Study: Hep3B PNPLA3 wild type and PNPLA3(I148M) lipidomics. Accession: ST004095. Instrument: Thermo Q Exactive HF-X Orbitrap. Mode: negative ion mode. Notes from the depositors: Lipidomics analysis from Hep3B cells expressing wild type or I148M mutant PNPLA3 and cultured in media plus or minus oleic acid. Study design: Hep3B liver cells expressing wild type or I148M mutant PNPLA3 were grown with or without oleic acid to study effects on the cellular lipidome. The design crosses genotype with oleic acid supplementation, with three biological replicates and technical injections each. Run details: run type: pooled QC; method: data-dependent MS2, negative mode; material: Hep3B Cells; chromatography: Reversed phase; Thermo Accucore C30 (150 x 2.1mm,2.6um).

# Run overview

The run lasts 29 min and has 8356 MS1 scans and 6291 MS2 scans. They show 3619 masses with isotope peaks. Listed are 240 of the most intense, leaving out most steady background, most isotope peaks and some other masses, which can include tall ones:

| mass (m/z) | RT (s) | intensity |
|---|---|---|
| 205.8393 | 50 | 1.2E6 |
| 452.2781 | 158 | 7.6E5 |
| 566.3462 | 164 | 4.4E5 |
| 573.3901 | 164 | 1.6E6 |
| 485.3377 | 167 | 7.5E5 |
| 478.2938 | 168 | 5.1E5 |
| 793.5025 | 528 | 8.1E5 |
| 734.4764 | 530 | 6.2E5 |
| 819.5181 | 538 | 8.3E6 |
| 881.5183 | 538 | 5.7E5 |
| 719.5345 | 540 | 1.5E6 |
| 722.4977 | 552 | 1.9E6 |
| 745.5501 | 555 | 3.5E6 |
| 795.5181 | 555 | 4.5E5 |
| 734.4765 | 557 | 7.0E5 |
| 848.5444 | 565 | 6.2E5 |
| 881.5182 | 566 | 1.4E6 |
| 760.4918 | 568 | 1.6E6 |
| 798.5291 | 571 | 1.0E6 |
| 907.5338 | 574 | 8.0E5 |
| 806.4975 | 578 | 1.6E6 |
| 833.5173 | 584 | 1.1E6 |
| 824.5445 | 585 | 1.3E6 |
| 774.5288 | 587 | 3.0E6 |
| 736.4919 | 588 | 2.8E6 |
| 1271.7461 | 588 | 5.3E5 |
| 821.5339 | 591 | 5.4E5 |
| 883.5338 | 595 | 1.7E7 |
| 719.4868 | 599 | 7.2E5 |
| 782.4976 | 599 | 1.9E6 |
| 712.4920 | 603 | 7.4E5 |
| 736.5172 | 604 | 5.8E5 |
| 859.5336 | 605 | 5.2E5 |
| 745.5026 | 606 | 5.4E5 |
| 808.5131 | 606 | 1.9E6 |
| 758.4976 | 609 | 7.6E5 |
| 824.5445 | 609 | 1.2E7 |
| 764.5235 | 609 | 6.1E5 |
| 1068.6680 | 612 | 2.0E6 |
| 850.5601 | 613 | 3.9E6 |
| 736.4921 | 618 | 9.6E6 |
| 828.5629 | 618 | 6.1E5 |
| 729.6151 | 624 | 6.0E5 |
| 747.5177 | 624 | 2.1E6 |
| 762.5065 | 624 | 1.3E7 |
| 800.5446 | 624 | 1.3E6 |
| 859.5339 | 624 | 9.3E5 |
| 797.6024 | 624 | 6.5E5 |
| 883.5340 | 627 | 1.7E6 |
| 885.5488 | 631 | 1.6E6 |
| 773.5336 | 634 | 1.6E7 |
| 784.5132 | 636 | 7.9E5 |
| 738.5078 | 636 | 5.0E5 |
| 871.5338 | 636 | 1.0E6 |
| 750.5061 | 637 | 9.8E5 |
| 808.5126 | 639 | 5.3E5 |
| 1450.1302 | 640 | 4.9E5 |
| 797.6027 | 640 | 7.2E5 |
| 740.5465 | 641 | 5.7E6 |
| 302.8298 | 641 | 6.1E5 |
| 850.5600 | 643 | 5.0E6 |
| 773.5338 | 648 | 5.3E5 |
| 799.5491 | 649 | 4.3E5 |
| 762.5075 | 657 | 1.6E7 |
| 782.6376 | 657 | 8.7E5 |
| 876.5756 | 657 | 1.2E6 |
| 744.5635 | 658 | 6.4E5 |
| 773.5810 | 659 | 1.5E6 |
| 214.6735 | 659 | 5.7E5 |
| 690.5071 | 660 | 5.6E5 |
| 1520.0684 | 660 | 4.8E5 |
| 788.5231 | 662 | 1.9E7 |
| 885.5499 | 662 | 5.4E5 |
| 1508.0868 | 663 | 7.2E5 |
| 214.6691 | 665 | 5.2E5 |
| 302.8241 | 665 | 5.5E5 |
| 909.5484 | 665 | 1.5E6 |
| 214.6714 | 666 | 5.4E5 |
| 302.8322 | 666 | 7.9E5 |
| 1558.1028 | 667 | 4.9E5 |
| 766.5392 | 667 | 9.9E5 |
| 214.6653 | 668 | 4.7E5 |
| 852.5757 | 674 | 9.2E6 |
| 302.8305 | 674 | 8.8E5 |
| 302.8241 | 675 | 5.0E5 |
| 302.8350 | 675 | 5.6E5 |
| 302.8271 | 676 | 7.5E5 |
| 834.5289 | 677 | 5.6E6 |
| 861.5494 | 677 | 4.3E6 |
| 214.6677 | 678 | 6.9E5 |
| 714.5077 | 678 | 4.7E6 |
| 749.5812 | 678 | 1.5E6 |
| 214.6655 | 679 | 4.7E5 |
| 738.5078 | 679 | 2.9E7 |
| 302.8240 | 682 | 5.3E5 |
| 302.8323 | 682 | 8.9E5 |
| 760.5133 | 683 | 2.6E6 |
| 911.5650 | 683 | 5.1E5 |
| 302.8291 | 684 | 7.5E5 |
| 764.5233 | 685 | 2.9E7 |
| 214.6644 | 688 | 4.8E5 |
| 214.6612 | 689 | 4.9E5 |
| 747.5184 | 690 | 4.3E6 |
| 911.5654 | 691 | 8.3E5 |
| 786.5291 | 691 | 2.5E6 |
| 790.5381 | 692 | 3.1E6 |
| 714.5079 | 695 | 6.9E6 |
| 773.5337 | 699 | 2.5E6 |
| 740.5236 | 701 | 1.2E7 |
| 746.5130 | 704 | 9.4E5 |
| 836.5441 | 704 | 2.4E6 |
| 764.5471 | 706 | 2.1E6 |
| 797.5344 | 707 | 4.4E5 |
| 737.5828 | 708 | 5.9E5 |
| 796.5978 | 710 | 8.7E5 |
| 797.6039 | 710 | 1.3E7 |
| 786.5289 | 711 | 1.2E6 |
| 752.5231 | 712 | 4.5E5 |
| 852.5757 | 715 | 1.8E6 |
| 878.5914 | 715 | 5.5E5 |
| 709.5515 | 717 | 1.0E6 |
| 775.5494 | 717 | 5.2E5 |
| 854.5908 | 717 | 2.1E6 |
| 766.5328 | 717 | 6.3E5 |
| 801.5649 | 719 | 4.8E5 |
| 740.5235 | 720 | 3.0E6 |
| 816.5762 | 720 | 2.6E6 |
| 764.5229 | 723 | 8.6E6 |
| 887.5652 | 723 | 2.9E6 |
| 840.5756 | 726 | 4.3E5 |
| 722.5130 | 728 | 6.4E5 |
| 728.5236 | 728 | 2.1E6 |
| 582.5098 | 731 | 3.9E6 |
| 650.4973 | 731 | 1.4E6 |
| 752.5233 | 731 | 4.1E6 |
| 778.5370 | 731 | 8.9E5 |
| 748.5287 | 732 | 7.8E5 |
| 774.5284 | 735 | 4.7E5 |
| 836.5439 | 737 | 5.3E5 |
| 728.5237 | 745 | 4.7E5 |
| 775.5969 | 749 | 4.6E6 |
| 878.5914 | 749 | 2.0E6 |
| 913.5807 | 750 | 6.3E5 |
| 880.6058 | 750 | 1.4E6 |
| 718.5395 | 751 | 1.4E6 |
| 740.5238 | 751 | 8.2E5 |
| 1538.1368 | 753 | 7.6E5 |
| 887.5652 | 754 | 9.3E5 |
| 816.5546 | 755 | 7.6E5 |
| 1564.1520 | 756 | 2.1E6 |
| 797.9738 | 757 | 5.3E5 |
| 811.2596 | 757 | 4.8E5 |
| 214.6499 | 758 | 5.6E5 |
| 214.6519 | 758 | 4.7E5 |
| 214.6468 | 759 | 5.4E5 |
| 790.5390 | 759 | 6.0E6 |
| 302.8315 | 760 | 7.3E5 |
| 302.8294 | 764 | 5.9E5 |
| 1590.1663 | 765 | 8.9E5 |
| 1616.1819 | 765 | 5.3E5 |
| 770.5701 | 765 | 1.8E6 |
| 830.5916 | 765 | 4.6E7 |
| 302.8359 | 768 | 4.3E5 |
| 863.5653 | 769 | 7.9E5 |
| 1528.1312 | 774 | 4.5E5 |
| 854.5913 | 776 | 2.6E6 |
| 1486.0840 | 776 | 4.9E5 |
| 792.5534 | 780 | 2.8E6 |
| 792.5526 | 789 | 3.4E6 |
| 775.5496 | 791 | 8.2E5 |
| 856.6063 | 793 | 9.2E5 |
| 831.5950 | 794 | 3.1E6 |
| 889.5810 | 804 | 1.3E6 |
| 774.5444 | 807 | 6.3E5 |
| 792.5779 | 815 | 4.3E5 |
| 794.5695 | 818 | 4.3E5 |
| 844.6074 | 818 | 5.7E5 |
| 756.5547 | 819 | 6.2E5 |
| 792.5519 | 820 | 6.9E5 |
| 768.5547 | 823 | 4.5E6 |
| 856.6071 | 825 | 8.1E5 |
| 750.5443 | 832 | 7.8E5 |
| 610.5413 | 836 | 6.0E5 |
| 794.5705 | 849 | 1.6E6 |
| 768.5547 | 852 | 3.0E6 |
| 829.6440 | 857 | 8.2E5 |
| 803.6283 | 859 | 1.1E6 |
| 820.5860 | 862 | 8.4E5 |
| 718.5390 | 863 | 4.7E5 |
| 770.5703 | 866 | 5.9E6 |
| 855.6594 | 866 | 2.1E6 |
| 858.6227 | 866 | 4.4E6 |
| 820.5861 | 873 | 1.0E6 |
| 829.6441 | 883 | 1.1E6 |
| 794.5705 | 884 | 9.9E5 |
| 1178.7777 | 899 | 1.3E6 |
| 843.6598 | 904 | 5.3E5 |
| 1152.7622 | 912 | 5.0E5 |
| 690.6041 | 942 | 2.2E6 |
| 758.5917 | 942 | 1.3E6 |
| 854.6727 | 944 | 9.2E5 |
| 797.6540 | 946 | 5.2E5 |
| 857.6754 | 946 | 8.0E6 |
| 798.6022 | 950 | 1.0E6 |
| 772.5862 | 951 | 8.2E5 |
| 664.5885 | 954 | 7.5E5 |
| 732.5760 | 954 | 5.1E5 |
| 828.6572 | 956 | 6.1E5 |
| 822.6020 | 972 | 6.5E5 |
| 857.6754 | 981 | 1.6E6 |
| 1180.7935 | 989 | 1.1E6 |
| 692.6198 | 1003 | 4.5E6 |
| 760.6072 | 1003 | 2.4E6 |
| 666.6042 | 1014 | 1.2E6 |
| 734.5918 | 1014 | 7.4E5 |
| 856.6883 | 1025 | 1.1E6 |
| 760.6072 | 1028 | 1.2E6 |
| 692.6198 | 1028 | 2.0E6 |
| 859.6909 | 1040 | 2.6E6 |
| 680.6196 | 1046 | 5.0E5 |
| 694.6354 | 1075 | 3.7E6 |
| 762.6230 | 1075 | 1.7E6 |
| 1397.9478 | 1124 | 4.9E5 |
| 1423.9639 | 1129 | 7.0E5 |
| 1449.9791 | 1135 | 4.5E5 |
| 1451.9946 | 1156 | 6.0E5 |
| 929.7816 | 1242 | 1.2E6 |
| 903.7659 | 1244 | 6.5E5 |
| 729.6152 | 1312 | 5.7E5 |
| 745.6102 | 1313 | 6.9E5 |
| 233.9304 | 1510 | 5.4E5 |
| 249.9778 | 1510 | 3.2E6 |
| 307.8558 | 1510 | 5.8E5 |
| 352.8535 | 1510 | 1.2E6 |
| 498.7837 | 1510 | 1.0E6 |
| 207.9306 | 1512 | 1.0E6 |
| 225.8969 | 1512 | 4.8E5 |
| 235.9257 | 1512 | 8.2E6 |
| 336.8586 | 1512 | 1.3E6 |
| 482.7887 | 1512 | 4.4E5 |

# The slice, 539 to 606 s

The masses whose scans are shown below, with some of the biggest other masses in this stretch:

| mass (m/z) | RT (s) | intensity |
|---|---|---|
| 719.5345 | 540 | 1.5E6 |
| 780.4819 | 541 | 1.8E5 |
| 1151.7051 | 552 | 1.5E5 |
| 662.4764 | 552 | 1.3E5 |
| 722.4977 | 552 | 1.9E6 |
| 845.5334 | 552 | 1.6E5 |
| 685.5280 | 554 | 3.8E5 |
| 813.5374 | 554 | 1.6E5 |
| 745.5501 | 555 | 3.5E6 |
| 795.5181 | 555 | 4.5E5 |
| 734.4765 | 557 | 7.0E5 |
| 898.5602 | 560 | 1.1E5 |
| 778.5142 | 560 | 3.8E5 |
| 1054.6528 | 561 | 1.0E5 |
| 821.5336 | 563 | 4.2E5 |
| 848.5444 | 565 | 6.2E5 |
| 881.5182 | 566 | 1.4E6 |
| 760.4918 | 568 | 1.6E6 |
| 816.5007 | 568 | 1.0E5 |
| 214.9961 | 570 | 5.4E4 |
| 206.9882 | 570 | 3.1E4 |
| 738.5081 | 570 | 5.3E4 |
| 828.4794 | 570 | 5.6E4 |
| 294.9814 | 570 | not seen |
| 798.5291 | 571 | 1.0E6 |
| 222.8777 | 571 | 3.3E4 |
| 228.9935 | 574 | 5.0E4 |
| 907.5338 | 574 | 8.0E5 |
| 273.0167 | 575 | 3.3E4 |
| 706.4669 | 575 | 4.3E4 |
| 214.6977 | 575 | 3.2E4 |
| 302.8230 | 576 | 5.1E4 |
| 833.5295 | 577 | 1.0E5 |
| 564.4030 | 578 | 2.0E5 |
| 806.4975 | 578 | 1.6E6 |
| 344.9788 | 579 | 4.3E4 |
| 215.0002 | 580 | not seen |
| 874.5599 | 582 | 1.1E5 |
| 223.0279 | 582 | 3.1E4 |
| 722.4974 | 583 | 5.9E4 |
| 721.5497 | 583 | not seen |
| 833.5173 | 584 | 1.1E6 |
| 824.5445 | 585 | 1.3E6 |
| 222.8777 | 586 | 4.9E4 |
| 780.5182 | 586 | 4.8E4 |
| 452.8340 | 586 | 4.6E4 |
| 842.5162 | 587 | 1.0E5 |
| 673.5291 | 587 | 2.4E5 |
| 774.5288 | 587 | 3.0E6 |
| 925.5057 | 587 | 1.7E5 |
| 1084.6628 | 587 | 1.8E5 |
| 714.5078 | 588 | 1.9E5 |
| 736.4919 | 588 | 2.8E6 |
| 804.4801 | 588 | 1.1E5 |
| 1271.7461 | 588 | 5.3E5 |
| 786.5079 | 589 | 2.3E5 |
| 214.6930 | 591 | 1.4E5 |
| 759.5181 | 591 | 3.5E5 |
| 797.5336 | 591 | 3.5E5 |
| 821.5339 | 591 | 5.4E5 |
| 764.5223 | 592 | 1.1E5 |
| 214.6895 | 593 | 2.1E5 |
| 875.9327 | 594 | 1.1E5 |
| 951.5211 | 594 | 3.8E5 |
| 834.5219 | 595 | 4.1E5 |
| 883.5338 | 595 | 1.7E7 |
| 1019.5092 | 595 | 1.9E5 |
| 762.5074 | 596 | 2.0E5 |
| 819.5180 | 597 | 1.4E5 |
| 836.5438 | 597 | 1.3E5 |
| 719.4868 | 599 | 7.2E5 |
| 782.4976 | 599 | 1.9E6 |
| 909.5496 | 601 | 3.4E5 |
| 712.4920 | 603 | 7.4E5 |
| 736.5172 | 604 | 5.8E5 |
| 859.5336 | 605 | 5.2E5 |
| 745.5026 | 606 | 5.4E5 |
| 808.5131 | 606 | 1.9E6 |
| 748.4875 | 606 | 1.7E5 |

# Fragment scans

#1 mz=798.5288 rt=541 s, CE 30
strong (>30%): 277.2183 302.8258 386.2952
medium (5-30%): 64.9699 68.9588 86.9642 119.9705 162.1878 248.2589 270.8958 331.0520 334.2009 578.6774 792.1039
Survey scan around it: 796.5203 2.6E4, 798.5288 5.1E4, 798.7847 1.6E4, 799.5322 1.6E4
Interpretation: Tentative composition C43H77NO10P-. Some main peaks are unassigned, so the spectrum may be mixed.

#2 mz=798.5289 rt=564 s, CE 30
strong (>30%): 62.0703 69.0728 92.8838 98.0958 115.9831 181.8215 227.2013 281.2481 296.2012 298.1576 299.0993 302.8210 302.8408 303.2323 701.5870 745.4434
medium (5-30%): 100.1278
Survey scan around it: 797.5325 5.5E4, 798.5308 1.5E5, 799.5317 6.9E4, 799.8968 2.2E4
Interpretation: Fragment formulas: 303.2323 C20H31O2-, 298.1576 C15H25NO3P-, 281.2481 C18H33O2-, 227.2013 C14H27O2-. Probably PC 34:4, C42H76NO8P, as [M+HCOO]-. Some main peaks are unassigned, so the spectrum may be mixed.

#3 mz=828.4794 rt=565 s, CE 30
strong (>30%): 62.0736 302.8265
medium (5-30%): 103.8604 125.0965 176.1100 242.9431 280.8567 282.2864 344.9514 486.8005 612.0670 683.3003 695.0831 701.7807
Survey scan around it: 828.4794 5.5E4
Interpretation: Tentative composition C44H72NNaO10P-. This ion alone may not settle the call. Some main peaks are unassigned, so the spectrum may be mixed.

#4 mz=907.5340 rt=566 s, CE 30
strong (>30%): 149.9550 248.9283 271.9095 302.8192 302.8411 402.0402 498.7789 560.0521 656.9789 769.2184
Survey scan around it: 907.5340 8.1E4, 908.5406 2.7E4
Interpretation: Ion formula C49H80O13P-; adduct and structure open. A better scan would help confirm this. Some main peaks are unassigned, so the spectrum may be mixed.

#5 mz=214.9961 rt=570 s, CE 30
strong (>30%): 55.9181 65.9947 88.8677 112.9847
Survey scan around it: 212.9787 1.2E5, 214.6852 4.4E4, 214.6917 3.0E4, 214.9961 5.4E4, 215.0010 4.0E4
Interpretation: Tentative composition C4H8O8P-. The spectrum may be mixed.

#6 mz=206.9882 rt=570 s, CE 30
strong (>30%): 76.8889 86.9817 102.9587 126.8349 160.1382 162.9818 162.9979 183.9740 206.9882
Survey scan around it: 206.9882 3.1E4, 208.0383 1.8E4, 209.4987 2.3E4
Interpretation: Reads as inorganic or metal-containing ion. Confidence 0.65.

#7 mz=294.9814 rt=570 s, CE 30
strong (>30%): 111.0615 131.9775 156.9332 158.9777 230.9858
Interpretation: Reads as inorganic or metal-containing ion. Confidence 0.65.

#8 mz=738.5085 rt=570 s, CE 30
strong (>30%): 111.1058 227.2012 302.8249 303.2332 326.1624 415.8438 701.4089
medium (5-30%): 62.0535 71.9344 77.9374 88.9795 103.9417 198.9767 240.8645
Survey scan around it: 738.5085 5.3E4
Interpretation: Tentatively the lipid PE 36:4 (C41H74NO8P, [M-H]-). Some main peaks are unassigned, so the spectrum may be mixed.

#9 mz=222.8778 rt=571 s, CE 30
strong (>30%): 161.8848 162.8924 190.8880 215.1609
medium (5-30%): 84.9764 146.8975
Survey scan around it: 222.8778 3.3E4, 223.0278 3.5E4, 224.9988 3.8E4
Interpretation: Reads as inorganic or metal-containing ion. Confidence 0.80. The spectrum may be mixed.

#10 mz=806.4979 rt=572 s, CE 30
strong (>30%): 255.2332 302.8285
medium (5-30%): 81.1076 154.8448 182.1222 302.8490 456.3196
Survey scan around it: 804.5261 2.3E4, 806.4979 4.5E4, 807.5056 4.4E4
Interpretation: Tentative composition C44H73NO10P-. This ion alone may not settle the call. Some main peaks are unassigned, so the spectrum may be mixed.

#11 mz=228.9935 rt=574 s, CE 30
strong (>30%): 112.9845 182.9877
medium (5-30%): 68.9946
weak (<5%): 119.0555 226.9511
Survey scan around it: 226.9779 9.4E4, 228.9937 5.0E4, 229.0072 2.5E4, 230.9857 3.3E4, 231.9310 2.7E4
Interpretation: Tentative composition C4H3F6O4-. A better scan would help confirm this. Confidence 0.77.

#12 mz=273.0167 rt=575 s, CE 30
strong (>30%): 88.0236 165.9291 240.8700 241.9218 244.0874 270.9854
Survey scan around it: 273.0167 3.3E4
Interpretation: Reads as inorganic or metal-containing ion. Confidence 0.65.

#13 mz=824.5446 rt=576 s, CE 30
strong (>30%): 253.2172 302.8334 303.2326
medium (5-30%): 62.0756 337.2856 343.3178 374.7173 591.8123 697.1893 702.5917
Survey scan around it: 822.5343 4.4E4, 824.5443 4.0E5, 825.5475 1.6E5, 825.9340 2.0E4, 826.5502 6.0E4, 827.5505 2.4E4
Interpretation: Probably PC 36:5, C44H78NO8P, as [M+HCOO]-. Confidence 0.82.

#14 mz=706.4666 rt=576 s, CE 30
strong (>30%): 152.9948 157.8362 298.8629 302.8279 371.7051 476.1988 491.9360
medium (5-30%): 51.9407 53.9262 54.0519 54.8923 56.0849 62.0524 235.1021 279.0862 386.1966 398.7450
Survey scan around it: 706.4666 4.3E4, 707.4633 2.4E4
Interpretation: Peaks explained: 386.1966 C22H28NO5-, 279.0862 C14H15O6-, 152.9948 C3H6O5P-. Tentative composition C36H69NO10P-. Some main peaks are unassigned, so the spectrum may be mixed.

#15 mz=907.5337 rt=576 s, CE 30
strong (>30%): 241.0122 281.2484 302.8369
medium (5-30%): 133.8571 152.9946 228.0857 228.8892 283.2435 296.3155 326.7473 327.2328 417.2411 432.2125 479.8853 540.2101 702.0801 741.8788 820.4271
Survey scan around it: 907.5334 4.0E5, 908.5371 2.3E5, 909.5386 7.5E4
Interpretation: Fragment formulas: 281.2484 C18H33O2-, 241.0122 C6H10O8P-. Lipid: PI 18:1_22:6 (C49H81O13P, [M-H]-).

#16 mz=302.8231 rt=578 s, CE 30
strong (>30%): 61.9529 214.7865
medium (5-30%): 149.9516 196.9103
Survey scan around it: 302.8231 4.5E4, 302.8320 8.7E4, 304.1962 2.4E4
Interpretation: Reads as inorganic or metal-containing ion. Confidence 0.65. The spectrum may be mixed.

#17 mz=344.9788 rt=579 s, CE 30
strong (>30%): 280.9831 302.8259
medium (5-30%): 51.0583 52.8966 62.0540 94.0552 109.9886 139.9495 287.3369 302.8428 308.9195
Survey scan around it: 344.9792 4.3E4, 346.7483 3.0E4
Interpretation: Reads as inorganic or metal-containing ion. Confidence 0.65.

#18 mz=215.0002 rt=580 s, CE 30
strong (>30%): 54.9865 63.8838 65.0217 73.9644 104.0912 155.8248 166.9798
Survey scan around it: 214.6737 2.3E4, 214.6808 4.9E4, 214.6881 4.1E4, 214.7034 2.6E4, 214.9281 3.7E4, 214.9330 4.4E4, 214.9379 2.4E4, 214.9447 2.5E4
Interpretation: Reads as inorganic or metal-containing ion. Confidence 0.65.

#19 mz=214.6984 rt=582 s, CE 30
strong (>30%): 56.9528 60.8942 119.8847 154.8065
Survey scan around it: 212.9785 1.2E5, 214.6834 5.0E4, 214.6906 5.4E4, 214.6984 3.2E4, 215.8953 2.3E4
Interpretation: Reads as inorganic or metal-containing ion. Confidence 0.65. The spectrum may be mixed.

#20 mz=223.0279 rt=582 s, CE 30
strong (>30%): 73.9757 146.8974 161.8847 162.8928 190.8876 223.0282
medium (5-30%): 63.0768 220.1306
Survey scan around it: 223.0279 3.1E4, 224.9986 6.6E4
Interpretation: Reads as inorganic or metal-containing ion. Confidence 0.80.

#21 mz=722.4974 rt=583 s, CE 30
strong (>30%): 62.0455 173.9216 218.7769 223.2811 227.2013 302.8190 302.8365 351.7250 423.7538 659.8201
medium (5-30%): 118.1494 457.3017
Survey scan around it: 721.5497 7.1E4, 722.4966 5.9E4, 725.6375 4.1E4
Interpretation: Ion formula C37H73NO10P-; adduct and structure open. Some main peaks are unassigned, so the spectrum may be mixed.

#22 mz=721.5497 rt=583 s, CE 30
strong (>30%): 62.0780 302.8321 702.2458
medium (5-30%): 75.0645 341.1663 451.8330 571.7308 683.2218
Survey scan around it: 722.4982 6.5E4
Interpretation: Tentative composition C38H78N2O8P-. Some main peaks are unassigned, so the spectrum may be mixed.

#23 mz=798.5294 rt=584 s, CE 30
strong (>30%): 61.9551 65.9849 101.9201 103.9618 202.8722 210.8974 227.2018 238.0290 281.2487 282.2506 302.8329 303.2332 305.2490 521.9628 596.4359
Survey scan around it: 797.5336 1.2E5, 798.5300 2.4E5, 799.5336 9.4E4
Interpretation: Fragments: 303.2332 C20H31O2-, 227.2018 C14H27O2-. Probably PC 34:4, C42H76NO8P, as [M+HCOO]-.

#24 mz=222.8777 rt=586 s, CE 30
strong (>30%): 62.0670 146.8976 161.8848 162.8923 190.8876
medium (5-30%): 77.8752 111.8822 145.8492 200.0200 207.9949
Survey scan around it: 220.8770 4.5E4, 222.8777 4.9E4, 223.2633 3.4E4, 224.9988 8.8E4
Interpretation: Reads as inorganic or metal-containing ion. Confidence 0.80.

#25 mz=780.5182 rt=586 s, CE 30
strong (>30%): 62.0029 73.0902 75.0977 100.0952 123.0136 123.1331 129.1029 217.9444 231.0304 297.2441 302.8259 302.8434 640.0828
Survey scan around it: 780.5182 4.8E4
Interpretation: Tentative composition C43H75NO9P-. This ion alone may not settle the call. Some main peaks are unassigned, so the spectrum may be mixed.

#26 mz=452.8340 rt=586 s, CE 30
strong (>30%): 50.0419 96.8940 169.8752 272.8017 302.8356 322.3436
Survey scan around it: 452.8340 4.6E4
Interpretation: Reads as inorganic or metal-containing ion. Confidence 0.65.

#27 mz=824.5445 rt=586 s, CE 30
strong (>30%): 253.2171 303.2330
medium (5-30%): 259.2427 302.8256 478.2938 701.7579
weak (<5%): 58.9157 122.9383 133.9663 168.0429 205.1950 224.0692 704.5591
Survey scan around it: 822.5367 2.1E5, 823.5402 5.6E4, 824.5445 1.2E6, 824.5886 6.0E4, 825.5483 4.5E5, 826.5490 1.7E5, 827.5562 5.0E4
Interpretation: Fragment formulas: 303.2330 C20H31O2-, 253.2171 C16H29O2-. Ion C45H79NO10P-, likely [M+HCOO]- of C44H78NO8P; structure open. Confidence 0.96.

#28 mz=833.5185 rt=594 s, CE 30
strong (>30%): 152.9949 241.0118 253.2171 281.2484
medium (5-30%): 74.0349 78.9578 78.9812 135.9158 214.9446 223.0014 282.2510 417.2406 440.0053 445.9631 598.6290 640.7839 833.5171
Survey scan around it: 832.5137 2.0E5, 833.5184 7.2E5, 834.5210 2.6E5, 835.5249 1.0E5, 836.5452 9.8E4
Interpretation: Fragment formulas: 281.2484 C18H33O2-, 253.2171 C16H29O2-, 241.0118 C6H10O8P-, 152.9949 C3H6O5P-. [M-H]- of PI 16:1_18:1, C43H79O13P (rule-based lipid annotation).

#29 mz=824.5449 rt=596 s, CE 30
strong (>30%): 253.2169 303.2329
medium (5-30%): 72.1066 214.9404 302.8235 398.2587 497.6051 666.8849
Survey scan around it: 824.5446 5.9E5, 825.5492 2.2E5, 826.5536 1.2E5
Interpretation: [M+HCOO]- of PC 36:5, C44H78NO8P. Confidence 0.92.

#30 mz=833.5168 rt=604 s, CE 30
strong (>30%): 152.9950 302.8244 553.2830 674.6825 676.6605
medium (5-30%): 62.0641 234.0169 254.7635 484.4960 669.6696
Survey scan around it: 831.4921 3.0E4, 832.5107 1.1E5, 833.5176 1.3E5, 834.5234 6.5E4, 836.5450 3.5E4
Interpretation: Ion formula C43H78O13P-; adduct and structure open. A better scan would help confirm this. Some main peaks are unassigned, so the spectrum may be mixed.

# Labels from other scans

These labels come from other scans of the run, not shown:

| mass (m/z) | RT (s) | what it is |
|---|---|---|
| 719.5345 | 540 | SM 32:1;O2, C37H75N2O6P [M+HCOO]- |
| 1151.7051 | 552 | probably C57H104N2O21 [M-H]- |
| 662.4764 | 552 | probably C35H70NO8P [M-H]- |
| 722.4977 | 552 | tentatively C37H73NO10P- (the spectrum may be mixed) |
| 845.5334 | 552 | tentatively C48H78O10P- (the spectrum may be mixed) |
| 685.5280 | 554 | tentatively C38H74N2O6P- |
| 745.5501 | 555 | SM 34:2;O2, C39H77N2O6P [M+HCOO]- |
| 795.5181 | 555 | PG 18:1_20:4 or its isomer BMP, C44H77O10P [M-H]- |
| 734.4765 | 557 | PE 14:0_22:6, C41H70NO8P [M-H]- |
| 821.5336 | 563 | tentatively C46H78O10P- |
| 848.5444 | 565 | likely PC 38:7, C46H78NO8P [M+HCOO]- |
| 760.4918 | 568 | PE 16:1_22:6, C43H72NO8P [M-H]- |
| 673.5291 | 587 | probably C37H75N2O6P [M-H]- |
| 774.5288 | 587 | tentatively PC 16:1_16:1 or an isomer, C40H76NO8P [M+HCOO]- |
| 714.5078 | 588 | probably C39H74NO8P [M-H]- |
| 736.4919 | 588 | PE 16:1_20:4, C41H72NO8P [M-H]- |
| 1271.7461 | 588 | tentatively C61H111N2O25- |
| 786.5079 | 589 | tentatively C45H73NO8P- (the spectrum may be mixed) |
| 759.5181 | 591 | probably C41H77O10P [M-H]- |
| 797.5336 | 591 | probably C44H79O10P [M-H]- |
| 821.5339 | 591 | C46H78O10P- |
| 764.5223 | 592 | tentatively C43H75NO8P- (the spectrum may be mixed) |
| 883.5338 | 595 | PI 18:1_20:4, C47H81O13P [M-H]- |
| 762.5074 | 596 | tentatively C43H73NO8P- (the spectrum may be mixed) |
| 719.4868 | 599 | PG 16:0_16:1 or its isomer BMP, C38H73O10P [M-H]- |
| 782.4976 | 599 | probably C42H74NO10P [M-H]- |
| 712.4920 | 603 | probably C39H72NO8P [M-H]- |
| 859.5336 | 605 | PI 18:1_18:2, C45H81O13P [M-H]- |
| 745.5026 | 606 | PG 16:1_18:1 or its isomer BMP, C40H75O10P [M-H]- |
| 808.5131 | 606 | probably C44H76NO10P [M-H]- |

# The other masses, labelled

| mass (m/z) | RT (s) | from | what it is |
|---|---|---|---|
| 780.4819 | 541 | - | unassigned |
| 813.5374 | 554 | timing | probably [M+HCOO+HCOONa]- of the molecule that gives 745.5501 (SM 34:2;O2) |
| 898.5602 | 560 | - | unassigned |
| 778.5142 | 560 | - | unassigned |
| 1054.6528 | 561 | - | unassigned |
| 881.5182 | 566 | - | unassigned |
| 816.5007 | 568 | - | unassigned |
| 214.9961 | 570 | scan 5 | tentatively C4H8O8P- (the spectrum may be mixed) |
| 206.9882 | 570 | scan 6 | probably an inorganic or metal-containing ion |
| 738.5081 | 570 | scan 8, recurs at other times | tentatively PE 36:4, C41H74NO8P [M-H]- (the spectrum may be mixed) (perhaps background, or a peak's tail) |
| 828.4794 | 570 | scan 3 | tentatively C44H72NNaO10P- (the spectrum may be mixed) |
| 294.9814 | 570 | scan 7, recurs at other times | probably an inorganic or metal-containing ion (not in the survey scan, so doubtful) (perhaps background, or a peak's tail) |
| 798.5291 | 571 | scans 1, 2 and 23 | likely PC 34:4, C42H76NO8P [M+HCOO]- (the spectrum may be mixed) |
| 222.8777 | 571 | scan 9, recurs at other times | probably an inorganic or metal-containing ion (perhaps background, or a peak's tail) |
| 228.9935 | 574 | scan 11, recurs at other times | tentatively C4H3F6O4- (perhaps background, or a peak's tail) |
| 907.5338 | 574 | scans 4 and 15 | PI 18:1_22:6, C49H81O13P [M-H]- |
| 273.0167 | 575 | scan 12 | probably an inorganic or metal-containing ion |
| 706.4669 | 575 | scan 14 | tentatively C36H69NO10P- (the spectrum may be mixed) |
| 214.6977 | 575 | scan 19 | probably an inorganic or metal-containing ion |
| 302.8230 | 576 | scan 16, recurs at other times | probably an inorganic or metal-containing ion (perhaps background, or a peak's tail) |
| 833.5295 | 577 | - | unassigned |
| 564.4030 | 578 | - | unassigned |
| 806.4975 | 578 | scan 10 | tentatively C44H73NO10P- (the spectrum may be mixed) |
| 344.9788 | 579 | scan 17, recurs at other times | probably an inorganic or metal-containing ion (perhaps background, or a peak's tail) |
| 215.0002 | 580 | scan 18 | probably an inorganic or metal-containing ion (not in the survey scan, so doubtful) |
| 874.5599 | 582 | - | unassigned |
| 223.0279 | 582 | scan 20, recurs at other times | probably an inorganic or metal-containing ion (perhaps background, or a peak's tail) |
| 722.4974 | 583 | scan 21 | probably C37H73NO10P- (the spectrum may be mixed) |
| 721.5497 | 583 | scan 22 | tentatively C38H78N2O8P- (the spectrum may be mixed) (not in the survey scan, so doubtful) |
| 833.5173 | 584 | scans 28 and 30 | PI 16:1_18:1, C43H79O13P [M-H]- |
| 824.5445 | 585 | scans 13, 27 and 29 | likely PC 36:5, C44H78NO8P [M+HCOO]- |
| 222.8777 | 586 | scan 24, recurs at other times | probably an inorganic or metal-containing ion (perhaps background, or a peak's tail) |
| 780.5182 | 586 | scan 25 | tentatively C43H75NO9P- (the spectrum may be mixed) |
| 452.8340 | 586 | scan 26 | probably an inorganic or metal-containing ion |
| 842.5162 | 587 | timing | probably [M+HCOO+HCOONa]- of the molecule that gives 774.5288 (tentatively PC 16:1_16:1 or an isomer) |
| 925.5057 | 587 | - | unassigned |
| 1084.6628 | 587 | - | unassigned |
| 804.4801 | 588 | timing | probably [M-H+HCOONa]- of the molecule that gives 736.4919 (PE 16:1_20:4) |
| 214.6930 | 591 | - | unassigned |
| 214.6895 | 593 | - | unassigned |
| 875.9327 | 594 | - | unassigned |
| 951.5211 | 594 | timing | probably [M-H+HCOONa]- of the molecule that gives 883.5338 (PI 18:1_20:4) |
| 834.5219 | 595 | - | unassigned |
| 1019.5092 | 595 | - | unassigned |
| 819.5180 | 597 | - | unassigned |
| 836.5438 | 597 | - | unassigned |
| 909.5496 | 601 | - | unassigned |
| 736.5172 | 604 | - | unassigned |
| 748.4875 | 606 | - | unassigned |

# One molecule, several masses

- At 555 s, 2 masses probably come from one molecule, SM 34:2;O2 (C39H77N2O6P): 745.5501 [M+HCOO]- and 813.5374 [M+HCOO+HCOONa]-.
- At 587 s, 2 masses probably come from one molecule, tentatively PC 16:1_16:1 or an isomer (C40H76NO8P): 774.5288 [M+HCOO]- and 842.5162 [M+HCOO+HCOONa]-.
- At 588 s, 2 masses probably come from one molecule, PE 16:1_20:4 (C41H72NO8P): 736.4919 [M-H]- and 804.4801 [M-H+HCOONa]-.
- At 595 s, 2 masses probably come from one molecule, PI 18:1_20:4 (C47H81O13P): 883.5338 [M-H]- and 951.5211 [M-H+HCOONa]-.